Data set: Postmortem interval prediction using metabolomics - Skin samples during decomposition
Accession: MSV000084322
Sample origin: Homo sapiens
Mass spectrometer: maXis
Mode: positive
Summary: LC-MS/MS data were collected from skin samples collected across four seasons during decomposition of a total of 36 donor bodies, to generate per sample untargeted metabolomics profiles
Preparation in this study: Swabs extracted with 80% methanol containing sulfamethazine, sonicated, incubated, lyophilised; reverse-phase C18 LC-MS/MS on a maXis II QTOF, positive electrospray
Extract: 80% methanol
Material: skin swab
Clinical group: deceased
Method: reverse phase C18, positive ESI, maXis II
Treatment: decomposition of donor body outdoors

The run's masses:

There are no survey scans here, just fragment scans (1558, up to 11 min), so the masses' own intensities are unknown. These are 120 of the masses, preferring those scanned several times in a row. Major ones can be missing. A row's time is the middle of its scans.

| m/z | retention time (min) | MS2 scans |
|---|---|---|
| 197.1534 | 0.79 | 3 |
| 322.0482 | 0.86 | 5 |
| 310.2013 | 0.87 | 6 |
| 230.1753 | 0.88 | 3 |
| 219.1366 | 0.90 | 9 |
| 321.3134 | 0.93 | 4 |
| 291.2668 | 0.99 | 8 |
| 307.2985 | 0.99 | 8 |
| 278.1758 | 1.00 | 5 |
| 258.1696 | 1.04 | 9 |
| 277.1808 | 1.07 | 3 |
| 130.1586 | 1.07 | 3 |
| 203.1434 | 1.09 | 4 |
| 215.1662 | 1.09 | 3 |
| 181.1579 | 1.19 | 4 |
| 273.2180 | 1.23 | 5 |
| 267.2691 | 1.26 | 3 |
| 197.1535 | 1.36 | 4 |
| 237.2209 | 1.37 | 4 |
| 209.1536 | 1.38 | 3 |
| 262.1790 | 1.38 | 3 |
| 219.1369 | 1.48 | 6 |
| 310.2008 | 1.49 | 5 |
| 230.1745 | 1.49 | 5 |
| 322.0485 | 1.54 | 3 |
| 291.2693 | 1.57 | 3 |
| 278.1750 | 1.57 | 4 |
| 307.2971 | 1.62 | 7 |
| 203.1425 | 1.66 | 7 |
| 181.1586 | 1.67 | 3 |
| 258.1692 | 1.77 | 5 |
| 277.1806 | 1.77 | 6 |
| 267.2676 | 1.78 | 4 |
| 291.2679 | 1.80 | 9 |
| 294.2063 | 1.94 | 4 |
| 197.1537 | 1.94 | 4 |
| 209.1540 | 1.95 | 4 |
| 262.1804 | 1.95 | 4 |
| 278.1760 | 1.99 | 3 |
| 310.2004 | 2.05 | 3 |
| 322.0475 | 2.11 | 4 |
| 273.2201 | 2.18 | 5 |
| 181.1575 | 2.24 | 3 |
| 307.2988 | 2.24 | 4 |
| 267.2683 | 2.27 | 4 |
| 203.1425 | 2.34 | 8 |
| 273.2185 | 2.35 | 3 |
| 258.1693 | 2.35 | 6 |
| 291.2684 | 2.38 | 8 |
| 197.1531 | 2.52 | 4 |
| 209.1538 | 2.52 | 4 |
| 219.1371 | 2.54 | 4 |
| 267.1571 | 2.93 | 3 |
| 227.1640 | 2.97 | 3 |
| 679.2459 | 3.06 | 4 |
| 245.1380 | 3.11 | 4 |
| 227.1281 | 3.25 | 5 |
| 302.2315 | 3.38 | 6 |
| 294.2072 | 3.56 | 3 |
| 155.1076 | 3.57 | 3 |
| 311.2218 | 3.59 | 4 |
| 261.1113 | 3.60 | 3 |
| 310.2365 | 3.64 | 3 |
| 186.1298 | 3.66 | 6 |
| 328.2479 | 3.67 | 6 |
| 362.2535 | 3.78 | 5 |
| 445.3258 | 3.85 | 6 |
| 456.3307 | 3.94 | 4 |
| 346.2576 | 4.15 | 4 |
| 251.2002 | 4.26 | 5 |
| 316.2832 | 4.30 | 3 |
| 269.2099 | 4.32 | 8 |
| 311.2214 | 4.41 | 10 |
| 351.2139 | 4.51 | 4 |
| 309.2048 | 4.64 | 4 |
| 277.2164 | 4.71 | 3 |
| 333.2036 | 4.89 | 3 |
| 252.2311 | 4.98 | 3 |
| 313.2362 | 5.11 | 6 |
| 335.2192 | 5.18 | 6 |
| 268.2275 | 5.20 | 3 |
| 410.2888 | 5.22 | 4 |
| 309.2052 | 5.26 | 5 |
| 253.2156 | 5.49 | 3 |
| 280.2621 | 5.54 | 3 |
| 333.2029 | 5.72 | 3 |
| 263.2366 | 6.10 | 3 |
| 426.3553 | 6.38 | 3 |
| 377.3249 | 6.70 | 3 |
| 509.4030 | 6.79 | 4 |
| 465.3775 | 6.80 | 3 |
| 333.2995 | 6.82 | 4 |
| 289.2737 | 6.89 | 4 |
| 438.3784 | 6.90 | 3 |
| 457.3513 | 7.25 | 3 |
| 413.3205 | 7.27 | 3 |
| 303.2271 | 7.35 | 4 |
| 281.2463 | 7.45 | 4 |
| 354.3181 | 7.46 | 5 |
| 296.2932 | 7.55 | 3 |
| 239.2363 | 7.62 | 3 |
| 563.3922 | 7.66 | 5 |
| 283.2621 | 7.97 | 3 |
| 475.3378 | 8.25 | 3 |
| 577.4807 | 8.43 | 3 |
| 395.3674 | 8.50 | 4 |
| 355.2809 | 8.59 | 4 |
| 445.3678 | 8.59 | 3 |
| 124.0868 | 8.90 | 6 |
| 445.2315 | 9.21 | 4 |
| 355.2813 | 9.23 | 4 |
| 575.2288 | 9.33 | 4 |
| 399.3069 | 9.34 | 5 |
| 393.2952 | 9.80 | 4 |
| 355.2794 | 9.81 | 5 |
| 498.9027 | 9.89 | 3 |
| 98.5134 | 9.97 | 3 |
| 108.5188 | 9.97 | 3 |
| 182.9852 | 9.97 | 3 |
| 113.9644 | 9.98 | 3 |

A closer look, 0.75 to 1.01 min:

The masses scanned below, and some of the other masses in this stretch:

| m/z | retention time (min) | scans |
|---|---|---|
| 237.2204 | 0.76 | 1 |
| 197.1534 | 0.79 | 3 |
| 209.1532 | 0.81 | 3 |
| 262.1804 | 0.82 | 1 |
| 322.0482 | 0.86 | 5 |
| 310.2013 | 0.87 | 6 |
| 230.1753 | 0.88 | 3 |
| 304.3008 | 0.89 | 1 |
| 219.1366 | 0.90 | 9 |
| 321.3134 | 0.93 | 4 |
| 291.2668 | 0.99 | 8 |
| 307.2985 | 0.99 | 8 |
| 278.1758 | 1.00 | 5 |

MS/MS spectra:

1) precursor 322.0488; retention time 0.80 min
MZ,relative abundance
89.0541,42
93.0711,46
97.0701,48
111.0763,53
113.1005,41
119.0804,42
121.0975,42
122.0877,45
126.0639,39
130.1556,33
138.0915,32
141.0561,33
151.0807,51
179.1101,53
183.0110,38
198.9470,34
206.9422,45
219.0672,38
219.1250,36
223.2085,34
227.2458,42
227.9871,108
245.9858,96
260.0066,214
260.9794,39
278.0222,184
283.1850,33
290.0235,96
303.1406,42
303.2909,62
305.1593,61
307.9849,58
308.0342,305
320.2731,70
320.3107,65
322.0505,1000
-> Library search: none. No confident formula. Mass differences fit CH4O to 290.0235. By mass alone: 119.0804 C4H11N2O2+, 93.0711 C7H9+.

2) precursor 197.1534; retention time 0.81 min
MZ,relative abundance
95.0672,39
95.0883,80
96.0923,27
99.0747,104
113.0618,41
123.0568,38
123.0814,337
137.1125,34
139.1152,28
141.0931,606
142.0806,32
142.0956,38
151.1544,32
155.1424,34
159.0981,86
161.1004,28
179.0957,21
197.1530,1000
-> Best ion formula, uncertain: C12H21O2+. This scan alone may not settle the call.

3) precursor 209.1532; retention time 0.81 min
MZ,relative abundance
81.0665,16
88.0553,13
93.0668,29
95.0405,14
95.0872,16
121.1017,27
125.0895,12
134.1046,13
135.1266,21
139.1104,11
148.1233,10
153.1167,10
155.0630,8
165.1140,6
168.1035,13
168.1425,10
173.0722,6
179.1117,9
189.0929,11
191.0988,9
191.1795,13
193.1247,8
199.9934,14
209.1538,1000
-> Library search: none. No confident formula. By mass alone: 121.1017 C9H13+, 95.0872 C7H11+.

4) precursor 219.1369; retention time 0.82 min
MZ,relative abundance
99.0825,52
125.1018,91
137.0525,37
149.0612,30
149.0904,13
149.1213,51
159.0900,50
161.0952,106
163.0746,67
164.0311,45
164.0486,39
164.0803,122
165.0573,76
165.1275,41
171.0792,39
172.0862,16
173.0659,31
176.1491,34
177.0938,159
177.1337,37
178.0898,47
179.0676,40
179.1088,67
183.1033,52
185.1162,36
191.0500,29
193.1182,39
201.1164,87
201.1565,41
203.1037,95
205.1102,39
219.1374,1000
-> Best ion formula, uncertain: C12H20NaO2+. Another ion of the same compound would help confirm this.

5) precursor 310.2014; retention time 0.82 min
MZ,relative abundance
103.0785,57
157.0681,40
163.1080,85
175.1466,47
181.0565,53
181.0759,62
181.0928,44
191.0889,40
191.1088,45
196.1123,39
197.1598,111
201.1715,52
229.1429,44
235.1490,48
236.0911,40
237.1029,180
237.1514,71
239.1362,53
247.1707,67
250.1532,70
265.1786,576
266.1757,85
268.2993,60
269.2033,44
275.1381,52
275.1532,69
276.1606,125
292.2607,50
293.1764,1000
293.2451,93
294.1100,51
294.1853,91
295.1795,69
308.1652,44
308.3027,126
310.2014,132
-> Best ion formula, uncertain: C17H28NO4+.
Peak assignments:
- 175.1466 C13H19+
- 191.1088 C12H15O2+
- 229.1429 C12H21O4+
- 247.1707 C16H23O2+
- 265.1786 C16H25O3+
- 266.1757 C15H24NO3+
- 276.1606 C16H22NO3+
- 293.1764 C17H25O4+
- 310.2014 C17H28NO4+ (precursor)

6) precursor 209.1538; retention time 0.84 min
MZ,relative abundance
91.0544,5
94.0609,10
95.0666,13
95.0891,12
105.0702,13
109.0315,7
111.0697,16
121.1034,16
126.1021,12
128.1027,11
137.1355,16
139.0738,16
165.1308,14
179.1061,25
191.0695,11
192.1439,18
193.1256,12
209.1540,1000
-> Best ion formula, uncertain: C13H21O2+. This spectrum alone may not be enough to confirm it.

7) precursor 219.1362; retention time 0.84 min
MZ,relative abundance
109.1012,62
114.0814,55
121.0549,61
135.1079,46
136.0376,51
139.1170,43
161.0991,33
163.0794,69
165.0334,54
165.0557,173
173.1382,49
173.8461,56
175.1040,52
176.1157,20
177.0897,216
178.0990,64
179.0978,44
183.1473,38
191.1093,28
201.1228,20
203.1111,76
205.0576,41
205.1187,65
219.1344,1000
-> Best ion formula, uncertain: C12H20NaO2+. Another ion of the same compound would help confirm this.

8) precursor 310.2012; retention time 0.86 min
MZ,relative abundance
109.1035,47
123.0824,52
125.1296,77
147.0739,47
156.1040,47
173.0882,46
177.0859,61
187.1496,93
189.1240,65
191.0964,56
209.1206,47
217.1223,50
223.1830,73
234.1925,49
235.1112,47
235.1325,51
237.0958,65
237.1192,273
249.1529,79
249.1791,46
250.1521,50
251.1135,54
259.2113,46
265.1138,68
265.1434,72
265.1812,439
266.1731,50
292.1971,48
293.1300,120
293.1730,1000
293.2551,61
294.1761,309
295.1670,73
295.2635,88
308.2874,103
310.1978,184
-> Best ion formula, uncertain: C17H28NO4+.
Peak assignments:
- 187.1496 C14H19+
- 217.1223 C14H17O2+
- 235.1325 C14H19O3+
- 265.1434 C15H21O4+
- 265.1812 C16H25O3+
- 266.1731 C15H24NO3+
- 293.1730 C17H25O4+
- 310.1978 C17H28NO4+ (precursor)

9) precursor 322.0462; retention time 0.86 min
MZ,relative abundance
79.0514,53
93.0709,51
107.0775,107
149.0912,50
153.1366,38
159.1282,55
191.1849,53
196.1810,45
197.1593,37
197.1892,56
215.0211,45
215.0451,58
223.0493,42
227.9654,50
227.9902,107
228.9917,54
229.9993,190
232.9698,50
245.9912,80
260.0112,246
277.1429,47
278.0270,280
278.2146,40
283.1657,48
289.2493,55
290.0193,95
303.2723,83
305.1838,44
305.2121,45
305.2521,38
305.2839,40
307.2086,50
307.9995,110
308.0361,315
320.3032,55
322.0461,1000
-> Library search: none. No confident formula. Mass differences fit CH4O to 290.0193. By mass alone: 93.0709 C7H9+.

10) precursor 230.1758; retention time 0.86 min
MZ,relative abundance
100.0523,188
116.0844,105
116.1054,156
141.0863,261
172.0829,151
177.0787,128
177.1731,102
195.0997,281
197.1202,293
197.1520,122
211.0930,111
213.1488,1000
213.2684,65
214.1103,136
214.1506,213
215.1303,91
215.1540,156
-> Best ion formula, uncertain: C12H24NO3+. This scan alone may not settle the call.

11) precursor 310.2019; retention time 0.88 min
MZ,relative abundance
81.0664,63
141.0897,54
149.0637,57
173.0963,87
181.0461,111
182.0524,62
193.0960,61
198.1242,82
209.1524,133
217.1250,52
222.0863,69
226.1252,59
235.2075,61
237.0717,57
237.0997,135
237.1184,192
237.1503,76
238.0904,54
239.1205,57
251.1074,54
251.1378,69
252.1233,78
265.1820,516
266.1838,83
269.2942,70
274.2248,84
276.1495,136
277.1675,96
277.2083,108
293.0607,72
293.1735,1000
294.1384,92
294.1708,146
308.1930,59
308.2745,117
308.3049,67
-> Best ion formula, uncertain: C17H28NO4+.
Peak assignments:
- 141.0897 C8H13O2+
- 209.1524 C13H21O2+
- 226.1252 C15H16NO+
- 235.2075 C16H27O+
- 237.1503 C14H21O3+
- 252.1233 C13H18NO4+
- 265.1820 C16H25O3+
- 293.1735 C17H25O4+
- 294.1708 C16H24NO4+

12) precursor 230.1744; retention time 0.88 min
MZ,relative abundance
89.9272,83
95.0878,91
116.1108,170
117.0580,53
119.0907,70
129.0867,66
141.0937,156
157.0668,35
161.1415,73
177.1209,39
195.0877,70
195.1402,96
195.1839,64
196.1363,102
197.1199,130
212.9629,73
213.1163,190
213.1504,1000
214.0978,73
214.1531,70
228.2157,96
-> Best ion formula, uncertain: C12H24NO3+.
Peak assignments:
- 195.1402 C12H19O2+
- 213.1504 C12H21O3+

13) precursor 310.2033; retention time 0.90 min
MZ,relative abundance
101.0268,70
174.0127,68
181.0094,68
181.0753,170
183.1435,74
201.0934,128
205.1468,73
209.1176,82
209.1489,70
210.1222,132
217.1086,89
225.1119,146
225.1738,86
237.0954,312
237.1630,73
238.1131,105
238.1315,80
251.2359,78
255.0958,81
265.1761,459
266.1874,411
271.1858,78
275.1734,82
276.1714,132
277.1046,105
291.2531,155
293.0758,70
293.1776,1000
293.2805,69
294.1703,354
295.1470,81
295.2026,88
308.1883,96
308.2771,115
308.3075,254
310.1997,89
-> Best ion formula, uncertain: C17H28NO4+. This scan alone may not settle the call.
Peak assignments:
- 209.1176 C12H17O3+
- 225.1119 C12H17O4+
- 293.1776 C17H25O4+
- 294.1703 C16H24NO4+
- 310.1997 C17H28NO4+ (precursor)

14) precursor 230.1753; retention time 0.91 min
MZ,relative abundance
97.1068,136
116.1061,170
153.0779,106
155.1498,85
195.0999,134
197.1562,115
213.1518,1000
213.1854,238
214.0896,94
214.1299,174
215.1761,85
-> Best ion formula, uncertain: C12H24NO3+. This scan alone may not settle the call.

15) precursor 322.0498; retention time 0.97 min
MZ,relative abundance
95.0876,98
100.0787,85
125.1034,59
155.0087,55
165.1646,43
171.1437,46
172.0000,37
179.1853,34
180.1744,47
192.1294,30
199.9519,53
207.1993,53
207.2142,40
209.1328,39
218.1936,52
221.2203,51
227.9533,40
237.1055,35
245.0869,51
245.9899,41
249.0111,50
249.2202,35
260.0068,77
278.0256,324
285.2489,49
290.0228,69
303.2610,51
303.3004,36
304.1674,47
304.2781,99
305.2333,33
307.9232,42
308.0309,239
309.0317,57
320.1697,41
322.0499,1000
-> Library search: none. No confident formula. Mass differences fit CH4O to 290.0228.

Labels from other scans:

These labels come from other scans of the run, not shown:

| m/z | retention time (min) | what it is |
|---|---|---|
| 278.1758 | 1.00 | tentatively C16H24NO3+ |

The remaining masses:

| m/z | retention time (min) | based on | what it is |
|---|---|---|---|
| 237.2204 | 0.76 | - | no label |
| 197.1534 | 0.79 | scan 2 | tentatively C12H21O2+ |
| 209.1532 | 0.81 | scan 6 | tentatively C13H21O2+ |
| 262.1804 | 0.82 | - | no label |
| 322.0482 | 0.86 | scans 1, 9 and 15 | no label |
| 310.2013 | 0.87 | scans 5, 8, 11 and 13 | tentatively C17H28NO4+ |
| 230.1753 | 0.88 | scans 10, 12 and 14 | tentatively C12H24NO3+ |
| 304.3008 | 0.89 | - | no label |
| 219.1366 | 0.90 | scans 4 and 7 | tentatively C12H20NaO2+ |
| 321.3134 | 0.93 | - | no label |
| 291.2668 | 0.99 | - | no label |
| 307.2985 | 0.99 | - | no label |